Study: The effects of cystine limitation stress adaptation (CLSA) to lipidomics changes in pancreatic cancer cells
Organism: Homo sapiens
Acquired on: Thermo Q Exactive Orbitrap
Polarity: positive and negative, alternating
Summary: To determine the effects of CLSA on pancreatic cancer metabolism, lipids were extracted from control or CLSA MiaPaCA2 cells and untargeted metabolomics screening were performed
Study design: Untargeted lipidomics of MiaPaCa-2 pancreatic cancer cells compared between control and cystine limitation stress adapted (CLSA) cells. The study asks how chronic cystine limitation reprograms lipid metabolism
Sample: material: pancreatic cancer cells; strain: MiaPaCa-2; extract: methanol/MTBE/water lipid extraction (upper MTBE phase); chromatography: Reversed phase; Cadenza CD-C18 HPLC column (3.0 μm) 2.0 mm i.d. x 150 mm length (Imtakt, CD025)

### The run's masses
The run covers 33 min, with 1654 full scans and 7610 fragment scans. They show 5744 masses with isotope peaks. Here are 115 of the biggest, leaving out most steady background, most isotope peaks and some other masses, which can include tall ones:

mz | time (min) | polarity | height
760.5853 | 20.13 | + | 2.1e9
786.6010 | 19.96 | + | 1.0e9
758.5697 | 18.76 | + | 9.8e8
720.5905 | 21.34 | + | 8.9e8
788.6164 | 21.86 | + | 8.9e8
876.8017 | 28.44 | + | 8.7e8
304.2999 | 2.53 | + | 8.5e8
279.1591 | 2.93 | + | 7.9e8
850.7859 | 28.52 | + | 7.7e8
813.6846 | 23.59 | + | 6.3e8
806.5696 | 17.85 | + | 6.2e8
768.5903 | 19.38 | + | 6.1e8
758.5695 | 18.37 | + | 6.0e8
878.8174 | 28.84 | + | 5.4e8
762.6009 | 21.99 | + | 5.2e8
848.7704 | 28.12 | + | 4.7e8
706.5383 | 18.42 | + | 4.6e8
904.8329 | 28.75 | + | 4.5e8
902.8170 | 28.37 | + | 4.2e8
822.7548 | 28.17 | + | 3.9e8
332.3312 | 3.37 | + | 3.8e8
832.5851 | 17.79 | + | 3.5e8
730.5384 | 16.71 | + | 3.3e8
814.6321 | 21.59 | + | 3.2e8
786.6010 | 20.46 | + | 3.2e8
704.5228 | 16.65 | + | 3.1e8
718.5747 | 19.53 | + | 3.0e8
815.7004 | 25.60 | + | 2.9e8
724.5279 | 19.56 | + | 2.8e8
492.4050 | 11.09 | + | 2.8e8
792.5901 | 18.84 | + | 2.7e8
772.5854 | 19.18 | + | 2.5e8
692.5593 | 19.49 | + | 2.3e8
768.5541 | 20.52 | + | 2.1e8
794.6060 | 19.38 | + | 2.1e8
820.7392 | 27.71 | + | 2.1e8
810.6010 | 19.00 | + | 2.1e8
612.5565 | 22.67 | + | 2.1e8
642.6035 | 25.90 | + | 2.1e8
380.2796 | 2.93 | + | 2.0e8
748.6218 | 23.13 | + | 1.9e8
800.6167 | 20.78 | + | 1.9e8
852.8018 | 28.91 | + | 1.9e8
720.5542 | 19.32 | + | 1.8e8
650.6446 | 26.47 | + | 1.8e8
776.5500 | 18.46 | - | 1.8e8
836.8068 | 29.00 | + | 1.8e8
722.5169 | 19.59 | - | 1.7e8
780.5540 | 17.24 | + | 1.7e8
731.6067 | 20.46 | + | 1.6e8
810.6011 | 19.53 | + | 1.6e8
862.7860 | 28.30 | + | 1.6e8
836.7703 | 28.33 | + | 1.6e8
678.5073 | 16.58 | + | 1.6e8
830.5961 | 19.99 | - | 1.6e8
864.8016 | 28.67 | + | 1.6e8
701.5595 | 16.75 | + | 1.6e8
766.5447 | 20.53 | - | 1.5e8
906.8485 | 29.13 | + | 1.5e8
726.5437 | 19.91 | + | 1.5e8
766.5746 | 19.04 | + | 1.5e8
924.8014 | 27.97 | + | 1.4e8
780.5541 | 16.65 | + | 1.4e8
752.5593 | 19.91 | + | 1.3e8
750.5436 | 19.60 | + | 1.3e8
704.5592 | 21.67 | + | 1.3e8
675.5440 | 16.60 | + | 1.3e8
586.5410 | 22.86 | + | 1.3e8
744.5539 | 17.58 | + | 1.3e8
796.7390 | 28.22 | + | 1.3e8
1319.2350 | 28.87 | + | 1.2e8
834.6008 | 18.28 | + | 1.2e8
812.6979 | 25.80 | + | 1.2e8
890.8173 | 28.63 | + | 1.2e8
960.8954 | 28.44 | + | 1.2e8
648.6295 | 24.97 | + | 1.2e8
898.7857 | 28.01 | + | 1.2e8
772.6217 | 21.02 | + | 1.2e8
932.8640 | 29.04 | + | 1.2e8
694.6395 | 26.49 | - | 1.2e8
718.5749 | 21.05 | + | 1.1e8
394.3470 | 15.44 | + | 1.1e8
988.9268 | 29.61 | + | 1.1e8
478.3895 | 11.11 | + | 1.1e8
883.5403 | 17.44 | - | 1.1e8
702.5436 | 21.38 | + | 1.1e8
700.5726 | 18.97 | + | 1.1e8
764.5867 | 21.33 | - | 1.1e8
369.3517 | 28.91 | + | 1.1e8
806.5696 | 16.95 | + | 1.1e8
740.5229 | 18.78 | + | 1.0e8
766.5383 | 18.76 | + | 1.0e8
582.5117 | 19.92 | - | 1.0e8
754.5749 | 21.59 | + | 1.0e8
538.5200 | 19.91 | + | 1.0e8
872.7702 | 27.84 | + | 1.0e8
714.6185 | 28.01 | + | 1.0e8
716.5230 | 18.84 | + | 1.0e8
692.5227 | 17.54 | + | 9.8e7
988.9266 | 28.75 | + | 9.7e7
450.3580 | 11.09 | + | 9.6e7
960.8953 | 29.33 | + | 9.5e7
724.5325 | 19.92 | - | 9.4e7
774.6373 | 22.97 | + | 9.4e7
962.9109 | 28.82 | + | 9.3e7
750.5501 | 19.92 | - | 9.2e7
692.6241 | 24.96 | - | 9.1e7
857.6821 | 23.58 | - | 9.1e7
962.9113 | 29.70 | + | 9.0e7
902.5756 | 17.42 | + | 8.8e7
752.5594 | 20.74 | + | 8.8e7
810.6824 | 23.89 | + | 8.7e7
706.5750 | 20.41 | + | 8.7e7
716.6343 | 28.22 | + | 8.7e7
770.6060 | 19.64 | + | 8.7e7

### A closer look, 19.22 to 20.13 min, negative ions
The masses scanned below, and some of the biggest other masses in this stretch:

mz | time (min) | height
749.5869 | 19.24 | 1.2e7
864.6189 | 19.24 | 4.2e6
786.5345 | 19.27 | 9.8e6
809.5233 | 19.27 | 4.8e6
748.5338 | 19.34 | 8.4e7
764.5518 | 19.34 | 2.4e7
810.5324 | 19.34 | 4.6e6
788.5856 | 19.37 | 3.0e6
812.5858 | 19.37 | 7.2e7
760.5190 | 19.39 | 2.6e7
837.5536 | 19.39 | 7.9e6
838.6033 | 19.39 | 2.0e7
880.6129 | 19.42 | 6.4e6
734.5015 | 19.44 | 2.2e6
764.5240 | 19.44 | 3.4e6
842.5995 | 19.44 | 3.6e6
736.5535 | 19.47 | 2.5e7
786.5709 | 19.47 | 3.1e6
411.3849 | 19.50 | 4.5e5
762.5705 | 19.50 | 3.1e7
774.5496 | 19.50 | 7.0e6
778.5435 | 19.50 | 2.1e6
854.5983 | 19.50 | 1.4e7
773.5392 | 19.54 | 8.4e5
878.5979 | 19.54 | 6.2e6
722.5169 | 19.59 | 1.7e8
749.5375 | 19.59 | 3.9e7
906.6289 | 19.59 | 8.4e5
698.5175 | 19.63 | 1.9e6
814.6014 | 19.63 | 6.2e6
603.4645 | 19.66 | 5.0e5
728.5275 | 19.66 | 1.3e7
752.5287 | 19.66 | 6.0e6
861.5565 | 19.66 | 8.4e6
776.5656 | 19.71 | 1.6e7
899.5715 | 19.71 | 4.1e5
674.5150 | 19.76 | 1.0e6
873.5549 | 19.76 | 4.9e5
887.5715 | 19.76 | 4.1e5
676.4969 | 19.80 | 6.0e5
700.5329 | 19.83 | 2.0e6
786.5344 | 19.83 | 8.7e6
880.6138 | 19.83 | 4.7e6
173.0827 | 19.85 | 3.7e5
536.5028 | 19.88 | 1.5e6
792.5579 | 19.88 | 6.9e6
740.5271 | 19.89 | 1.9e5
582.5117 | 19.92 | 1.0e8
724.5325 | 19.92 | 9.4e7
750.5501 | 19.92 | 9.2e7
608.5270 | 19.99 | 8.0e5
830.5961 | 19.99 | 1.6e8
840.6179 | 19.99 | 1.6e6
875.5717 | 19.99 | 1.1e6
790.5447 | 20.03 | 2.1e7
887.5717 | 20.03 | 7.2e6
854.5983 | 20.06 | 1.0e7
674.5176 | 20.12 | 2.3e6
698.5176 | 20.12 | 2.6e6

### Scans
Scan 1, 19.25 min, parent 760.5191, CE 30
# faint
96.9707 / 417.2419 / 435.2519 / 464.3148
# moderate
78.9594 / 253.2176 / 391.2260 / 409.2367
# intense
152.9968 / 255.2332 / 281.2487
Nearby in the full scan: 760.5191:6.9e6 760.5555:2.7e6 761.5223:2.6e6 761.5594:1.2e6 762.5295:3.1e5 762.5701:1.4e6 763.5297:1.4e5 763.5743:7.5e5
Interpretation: The ion is C40H75NO10P-. (p = 0.96). Class: Glycerophospholipids.
Peak assignments:
- m/z 435.2519 C21H40O7P-
- m/z 417.2419 C21H38O6P-
- m/z 409.2367 C19H38O7P-
- m/z 391.2260 C19H36O6P-
- m/z 281.2487 C18H33O2-
- m/z 255.2332 C16H31O2-
- m/z 253.2176 C16H29O2-
- m/z 152.9968 C3H6O5P-
- m/z 96.9707 H2O4P-
- m/z 78.9594 O3P-

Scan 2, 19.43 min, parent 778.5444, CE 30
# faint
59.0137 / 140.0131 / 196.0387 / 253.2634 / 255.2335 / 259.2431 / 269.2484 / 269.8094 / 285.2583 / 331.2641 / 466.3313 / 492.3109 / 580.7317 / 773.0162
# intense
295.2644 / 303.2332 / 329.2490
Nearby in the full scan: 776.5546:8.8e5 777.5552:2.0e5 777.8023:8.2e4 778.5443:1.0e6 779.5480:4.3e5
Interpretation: Ion C44H77NO8P-, likely [M-H]- of C44H78NO8P; structure open. (p = 0.92). Class: Glycerophospholipids.
Peak assignments:
- m/z 331.2641 C22H35O2-
- m/z 329.2490 C22H33O2-
- m/z 303.2332 C20H31O2-
- m/z 295.2644 C19H35O2-
- m/z 285.2583 C21H33-
- m/z 259.2431 C19H31-
- m/z 196.0387 C5H11NO5P-

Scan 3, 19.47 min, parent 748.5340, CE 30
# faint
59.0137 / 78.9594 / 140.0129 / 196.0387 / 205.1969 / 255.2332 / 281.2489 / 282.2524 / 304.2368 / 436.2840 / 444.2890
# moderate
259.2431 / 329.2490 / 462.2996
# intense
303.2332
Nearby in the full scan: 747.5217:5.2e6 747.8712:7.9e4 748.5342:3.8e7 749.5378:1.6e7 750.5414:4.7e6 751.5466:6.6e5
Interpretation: Ion C43H75NO7P-, likely [M-H]- of C43H76NO7P; structure open. (p = 0.98).
Peak assignments:
- m/z 462.2996 C23H45NO6P-
- m/z 444.2890 C23H43NO5P-
- m/z 329.2490 C22H33O2-
- m/z 303.2332 C20H31O2-
- m/z 281.2489 C18H33O2-
- m/z 259.2431 C19H31-
- m/z 196.0387 C5H11NO5P-
- m/z 140.0129 C2H7NO4P-

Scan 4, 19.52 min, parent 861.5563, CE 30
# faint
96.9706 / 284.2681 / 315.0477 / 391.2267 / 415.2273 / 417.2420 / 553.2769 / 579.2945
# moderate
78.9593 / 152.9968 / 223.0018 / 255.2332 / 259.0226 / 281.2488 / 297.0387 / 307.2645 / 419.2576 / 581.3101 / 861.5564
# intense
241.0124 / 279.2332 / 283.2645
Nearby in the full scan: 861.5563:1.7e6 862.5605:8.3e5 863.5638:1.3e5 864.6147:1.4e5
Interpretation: Ion C45H82O13P-, likely [M-H]- of C45H83O13P; structure open. (p = 1.00). Class: Glycerophospholipids.
Peak assignments:
- m/z 861.5564 precursor
- m/z 581.3101 C27H50O11P-
- m/z 553.2769 C25H46O11P-
- m/z 419.2576 C21H40O6P-
- m/z 315.0477 C9H16O10P-
- m/z 307.2645 C20H35O2-
- m/z 297.0387 C9H14O9P-
- m/z 283.2645 C18H35O2-
- m/z 281.2488 C18H33O2-
- m/z 279.2332 C18H31O2-
- m/z 259.0226 C6H12O9P-
- m/z 255.2332 C16H31O2-
- m/z 241.0124 C6H10O8P-
- m/z 223.0018 C6H8O7P-
- m/z 152.9968 C3H6O5P-
- m/z 96.9706 H2O4P-
- m/z 78.9593 O3P-

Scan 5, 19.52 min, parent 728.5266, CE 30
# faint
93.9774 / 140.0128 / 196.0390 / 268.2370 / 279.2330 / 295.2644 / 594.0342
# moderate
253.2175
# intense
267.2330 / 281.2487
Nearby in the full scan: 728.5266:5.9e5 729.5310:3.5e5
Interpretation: The fragments point to phosphatidylethanolamine: PE 17:1_18:1, C40H76NO8P, [M-H]-.
Peak assignments:
- m/z 295.2644 C19H35O2-
- m/z 281.2487 C18H33O2-
- m/z 267.2330 C17H31O2-
- m/z 253.2175 C16H29O2-
- m/z 140.0128 C2H7NO4P-

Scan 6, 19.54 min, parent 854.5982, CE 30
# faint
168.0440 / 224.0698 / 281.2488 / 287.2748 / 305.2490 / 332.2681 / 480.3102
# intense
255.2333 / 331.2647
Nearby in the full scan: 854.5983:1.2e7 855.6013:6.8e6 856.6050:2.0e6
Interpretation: Ion C47H85NO10P-, likely [M+HCOO]- of C46H84NO8P; structure open. (p = 0.96).
Peak assignments:
- m/z 331.2647 C22H35O2-
- m/z 305.2490 C20H33O2-
- m/z 281.2488 C18H33O2-
- m/z 255.2333 C16H31O2-
- m/z 224.0698 C7H15NO5P-
- m/z 168.0440 C4H11NO4P-

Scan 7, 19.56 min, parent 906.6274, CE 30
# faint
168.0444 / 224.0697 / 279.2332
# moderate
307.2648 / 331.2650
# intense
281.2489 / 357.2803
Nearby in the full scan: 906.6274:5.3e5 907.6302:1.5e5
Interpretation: Ion C51H89NO10P-, likely [M+HCOO]- of C50H88NO8P; structure open. (p = 0.92).
Peak assignments:
- m/z 357.2803 C24H37O2-
- m/z 331.2650 C22H35O2-
- m/z 307.2648 C20H35O2-
- m/z 281.2489 C18H33O2-

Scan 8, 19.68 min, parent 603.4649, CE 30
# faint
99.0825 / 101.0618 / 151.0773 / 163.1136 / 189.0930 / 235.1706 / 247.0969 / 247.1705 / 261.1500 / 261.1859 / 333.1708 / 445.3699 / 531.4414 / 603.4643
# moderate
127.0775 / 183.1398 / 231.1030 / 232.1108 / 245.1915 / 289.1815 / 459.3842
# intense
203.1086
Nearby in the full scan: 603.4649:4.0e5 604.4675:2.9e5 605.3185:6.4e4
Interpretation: Ranked ion formulas (unconfirmed): C37H63O6- 0.69. Top candidate: [M-H]- of C37H64O6. Assuming C37H63O6-: assigned product ions: 531.4414 C34H59O4-, 459.3842 C30H51O3-, 333.1708 C19H25O5-, 289.1815 C18H25O3-, 245.1915 C17H25O-, 235.1706 C15H23O2-, 231.1030 C14H15O3-, 203.1086 C13H15O2-, 183.1398 C11H19O2-, 163.1136 C11H15O-, 151.0773 C9H11O2-, 127.0775 C7H11O2-, 99.0825 C6H11O-.

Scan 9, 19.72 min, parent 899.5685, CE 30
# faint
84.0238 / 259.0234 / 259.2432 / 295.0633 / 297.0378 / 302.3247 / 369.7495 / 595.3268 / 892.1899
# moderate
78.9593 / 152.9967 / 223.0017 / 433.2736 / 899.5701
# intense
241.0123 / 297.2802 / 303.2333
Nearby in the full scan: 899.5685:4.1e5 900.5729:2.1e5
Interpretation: The fragments point to phosphatidylinositol: PI 19:0_20:4, C48H85O13P, [M-H]-. Double-bond positions are not determined.
Peak assignments:
- m/z 899.5701 precursor
- m/z 595.3268 C28H52O11P-
- m/z 303.2333 C20H31O2-
- m/z 297.2802 C19H37O2-
- m/z 297.0378 C9H14O9P-
- m/z 259.2432 C19H31-
- m/z 259.0234 C6H12O9P-
- m/z 241.0123 C6H10O8P-
- m/z 223.0017 C6H8O7P-
- m/z 152.9967 C3H6O5P-
- m/z 78.9593 O3P-

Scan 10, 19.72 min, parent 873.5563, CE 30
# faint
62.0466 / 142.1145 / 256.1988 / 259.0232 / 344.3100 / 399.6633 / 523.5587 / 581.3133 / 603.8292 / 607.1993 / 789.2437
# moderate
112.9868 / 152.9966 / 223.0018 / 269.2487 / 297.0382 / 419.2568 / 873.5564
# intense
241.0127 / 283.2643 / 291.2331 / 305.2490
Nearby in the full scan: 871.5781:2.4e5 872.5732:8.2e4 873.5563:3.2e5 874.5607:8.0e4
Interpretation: Ion C46H82O13P-, likely [M-H]- of C46H83O13P; structure open. (p = 0.96). Class: Glycerophospholipids.
Peak assignments:
- m/z 873.5564 precursor
- m/z 419.2568 C21H40O6P-
- m/z 305.2490 C20H33O2-
- m/z 297.0382 C9H14O9P-
- m/z 291.2331 C19H31O2-
- m/z 283.2643 C18H35O2-
- m/z 269.2487 C17H33O2-
- m/z 259.0232 C6H12O9P-
- m/z 241.0127 C6H10O8P-
- m/z 223.0018 C6H8O7P-
- m/z 152.9966 C3H6O5P-

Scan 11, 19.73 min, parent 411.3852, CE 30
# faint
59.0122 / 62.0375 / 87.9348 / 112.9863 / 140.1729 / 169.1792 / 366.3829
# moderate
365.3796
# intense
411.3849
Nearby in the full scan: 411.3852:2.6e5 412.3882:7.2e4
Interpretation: The ion is C26H51O3-. (p = 0.92). Class: Fatty Acyls.
Peak assignments:
- m/z 411.3849 precursor
- m/z 365.3796 C25H49O-

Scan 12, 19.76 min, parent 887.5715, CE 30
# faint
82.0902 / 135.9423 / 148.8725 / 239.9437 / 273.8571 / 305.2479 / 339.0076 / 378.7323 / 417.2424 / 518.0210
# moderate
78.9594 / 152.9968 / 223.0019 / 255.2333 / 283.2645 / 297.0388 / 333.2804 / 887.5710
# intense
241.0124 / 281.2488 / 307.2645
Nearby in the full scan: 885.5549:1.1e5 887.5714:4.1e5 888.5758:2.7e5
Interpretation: Ion C47H84O13P-, likely [M-H]- of C47H85O13P; structure open. (p = 0.96). Class: Glycerophospholipids.
Peak assignments:
- m/z 887.5710 precursor
- m/z 333.2804 C22H37O2-
- m/z 307.2645 C20H35O2-
- m/z 305.2479 C20H33O2-
- m/z 297.0388 C9H14O9P-
- m/z 283.2645 C18H35O2-
- m/z 281.2488 C18H33O2-
- m/z 255.2333 C16H31O2-
- m/z 241.0124 C6H10O8P-
- m/z 223.0019 C6H8O7P-
- m/z 152.9968 C3H6O5P-
- m/z 78.9594 O3P-

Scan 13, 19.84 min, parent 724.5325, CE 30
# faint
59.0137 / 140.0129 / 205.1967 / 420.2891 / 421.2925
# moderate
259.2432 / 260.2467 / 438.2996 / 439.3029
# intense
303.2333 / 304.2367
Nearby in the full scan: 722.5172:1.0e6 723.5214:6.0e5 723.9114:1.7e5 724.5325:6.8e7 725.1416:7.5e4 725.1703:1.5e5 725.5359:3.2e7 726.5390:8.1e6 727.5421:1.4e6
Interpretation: Ion C41H75NO7P-, likely [M-H]- of C41H76NO7P; structure open. (p = 0.94). Class: Glycerophospholipids.
Peak assignments:
- m/z 438.2996 C21H45NO6P-
- m/z 420.2891 C21H43NO5P-
- m/z 303.2333 C20H31O2-
- m/z 259.2432 C19H31-
- m/z 59.0137 C2H3O2-

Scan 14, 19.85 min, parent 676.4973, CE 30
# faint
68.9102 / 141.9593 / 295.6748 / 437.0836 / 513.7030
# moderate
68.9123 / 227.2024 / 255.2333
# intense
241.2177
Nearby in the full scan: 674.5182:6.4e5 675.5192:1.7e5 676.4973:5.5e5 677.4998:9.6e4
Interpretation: Ion C36H71NO8P-, likely [M-H]- of C36H72NO8P; structure open. (p = 0.96).
Peak assignments:
- m/z 255.2333 C16H31O2-
- m/z 241.2177 C15H29O2-
- m/z 227.2024 C14H27O2-

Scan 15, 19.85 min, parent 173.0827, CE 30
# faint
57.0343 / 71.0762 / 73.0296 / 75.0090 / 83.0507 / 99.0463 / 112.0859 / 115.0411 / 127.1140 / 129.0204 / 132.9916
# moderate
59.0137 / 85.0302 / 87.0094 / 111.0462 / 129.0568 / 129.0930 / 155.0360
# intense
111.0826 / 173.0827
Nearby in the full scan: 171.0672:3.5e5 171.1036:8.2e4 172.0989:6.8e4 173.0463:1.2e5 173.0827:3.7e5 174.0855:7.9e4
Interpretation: The ion is C8H13O4-. (p = 0.90).
Peak assignments:
- m/z 173.0827 precursor
- m/z 129.0930 C7H13O2-
- m/z 129.0568 C6H9O3-
- m/z 129.0204 C5H5O4-
- m/z 111.0826 C7H11O-
- m/z 111.0462 C6H7O2-
- m/z 87.0094 C3H3O3-
- m/z 85.0302 C4H5O2-
- m/z 83.0507 C5H7O-
- m/z 59.0137 C2H3O2-
- m/z 57.0343 C3H5O-

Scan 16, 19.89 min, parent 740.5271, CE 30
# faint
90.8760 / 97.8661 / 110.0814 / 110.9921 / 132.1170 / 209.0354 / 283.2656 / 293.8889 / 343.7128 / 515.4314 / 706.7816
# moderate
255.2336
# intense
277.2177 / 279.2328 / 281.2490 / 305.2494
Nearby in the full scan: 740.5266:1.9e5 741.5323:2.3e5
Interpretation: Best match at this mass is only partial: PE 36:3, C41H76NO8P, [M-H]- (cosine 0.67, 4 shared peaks).

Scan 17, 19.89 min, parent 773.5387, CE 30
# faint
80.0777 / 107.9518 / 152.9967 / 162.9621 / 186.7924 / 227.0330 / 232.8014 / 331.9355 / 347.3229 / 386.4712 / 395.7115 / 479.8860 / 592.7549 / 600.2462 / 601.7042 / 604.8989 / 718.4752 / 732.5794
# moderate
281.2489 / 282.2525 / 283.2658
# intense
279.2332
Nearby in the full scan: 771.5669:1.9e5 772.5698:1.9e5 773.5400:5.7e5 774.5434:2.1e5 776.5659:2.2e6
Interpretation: phosphatidylglycerol (or its isomer BMP); PG 36:2; C42H79O10P; [M-H]-.
Peak assignments:
- m/z 283.2658 C18H35O2-
- m/z 281.2489 C18H33O2-
- m/z 279.2332 C18H31O2-
- m/z 152.9967 C3H6O5P-

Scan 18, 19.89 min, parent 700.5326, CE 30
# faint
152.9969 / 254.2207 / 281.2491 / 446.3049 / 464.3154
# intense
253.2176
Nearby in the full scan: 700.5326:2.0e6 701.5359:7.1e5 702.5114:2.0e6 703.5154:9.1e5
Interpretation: Ion C39H75NO7P-, likely [M-H]- of C39H76NO7P; structure open. (p = 1.00).
Peak assignments:
- m/z 464.3154 C23H47NO6P-
- m/z 281.2491 C18H33O2-
- m/z 253.2176 C16H29O2-

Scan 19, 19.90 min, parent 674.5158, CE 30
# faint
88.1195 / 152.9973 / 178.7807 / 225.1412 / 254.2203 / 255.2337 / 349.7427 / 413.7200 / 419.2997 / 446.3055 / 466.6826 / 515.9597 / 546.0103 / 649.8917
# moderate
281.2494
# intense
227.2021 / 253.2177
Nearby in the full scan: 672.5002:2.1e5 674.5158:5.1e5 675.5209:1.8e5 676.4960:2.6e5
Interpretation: Ion C37H73NO7P-, likely [M-H]- of C37H74NO7P; structure open. (p = 0.93).
Peak assignments:
- m/z 446.3055 C23H45NO5P-
- m/z 281.2494 C18H33O2-
- m/z 255.2337 C16H31O2-
- m/z 253.2177 C16H29O2-
- m/z 227.2021 C14H27O2-

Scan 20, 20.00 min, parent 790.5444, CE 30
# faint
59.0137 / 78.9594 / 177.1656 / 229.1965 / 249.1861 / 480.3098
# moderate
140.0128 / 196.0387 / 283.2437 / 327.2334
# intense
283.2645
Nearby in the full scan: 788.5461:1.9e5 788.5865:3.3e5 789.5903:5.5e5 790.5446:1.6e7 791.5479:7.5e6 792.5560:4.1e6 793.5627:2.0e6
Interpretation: Ion C45H77NO8P-, likely [M-H]- of C45H78NO8P; structure open. (p = 0.98).
Peak assignments:
- m/z 480.3098 C23H47NO7P-
- m/z 327.2334 C22H31O2-
- m/z 283.2645 C18H35O2-
- m/z 283.2437 C21H31-
- m/z 229.1965 C17H25-
- m/z 196.0387 C5H11NO5P-
- m/z 140.0128 C2H7NO4P-
- m/z 78.9594 O3P-
- m/z 59.0137 C2H3O2-

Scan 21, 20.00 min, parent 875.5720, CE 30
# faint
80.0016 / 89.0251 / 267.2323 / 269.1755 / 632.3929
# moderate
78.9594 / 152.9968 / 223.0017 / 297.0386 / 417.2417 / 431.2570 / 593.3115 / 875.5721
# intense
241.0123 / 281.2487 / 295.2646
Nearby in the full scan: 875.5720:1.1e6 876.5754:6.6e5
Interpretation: [M-H]- of PI 37:2, C46H85O13P. (p = 0.99).
Peak assignments:
- m/z 875.5721 precursor
- m/z 593.3115 C28H50O11P-
- m/z 431.2570 C22H40O6P-
- m/z 417.2417 C21H38O6P-
- m/z 297.0386 C9H14O9P-
- m/z 295.2646 C19H35O2-
- m/z 281.2487 C18H33O2-
- m/z 241.0123 C6H10O8P-
- m/z 223.0017 C6H8O7P-
- m/z 152.9968 C3H6O5P-
- m/z 89.0251 C3H5O3-
- m/z 78.9594 O3P-

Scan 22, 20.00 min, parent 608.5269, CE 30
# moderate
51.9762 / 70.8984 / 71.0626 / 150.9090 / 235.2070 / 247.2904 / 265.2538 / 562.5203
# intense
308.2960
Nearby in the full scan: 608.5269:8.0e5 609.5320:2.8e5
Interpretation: The ion is C37H70NO5-. (p = 0.99). Class: Fatty Acyls.
Peak assignments:
- m/z 562.5203 C36H68NO3-
- m/z 308.2960 C20H38NO-
- m/z 265.2538 C18H33O-
- m/z 235.2070 C16H27O-

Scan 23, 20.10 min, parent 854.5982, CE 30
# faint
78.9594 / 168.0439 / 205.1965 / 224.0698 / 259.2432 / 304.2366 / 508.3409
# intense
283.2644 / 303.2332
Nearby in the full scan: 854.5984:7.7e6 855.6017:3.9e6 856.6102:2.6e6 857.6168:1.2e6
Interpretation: The ion is C47H85NO10P-. (p = 1.00). Class: Glycerophospholipids.
Peak assignments:
- m/z 508.3409 C25H51NO7P-
- m/z 303.2332 C20H31O2-
- m/z 283.2644 C18H35O2-
- m/z 259.2432 C19H31-
- m/z 224.0698 C7H15NO5P-
- m/z 168.0439 C4H11NO4P-

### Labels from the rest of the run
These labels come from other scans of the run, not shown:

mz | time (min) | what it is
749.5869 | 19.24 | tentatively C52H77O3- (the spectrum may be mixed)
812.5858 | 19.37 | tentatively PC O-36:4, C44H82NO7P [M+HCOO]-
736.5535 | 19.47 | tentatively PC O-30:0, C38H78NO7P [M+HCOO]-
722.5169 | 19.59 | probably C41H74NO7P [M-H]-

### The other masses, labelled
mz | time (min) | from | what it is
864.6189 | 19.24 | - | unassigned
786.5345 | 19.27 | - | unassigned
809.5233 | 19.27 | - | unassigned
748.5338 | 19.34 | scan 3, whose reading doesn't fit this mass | unassigned
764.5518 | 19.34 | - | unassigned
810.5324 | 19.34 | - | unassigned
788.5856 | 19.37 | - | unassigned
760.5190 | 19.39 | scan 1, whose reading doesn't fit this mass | unassigned
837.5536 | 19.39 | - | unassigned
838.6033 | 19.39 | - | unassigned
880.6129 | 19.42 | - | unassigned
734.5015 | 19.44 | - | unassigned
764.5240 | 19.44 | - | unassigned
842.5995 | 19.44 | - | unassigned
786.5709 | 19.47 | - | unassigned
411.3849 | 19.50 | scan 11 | C26H51O3-
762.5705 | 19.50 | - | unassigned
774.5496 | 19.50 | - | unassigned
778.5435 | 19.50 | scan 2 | probably C44H78NO8P [M-H]-
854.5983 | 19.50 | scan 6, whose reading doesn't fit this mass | unassigned
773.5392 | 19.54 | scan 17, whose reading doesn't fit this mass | unassigned
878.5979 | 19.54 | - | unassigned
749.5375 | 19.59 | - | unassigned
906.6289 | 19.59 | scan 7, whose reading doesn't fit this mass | unassigned
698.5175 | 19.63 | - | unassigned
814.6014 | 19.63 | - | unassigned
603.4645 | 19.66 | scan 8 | unassigned
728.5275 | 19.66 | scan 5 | PE 17:1_18:1, C40H76NO8P [M-H]-
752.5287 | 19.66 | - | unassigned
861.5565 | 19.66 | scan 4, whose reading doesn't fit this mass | unassigned
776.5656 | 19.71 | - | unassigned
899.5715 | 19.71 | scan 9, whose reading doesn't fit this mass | unassigned
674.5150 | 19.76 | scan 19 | probably C37H74NO7P [M-H]-
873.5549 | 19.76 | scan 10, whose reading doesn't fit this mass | unassigned
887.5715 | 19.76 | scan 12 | probably C47H85O13P [M-H]-
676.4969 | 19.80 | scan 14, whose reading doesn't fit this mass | unassigned
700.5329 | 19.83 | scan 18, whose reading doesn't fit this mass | unassigned
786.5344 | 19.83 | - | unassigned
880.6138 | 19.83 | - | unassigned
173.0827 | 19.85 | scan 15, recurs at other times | C8H13O4- (perhaps background, or a peak's tail)
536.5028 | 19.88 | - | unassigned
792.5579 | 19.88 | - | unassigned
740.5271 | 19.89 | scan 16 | unassigned
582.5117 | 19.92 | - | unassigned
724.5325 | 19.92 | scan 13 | probably C41H76NO7P [M-H]-
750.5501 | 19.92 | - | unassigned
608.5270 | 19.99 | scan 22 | C37H70NO5-
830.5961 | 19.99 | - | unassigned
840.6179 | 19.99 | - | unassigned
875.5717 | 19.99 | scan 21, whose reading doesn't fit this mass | unassigned
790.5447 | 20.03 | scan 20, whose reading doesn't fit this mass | unassigned
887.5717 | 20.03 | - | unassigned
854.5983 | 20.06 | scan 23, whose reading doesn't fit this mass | unassigned
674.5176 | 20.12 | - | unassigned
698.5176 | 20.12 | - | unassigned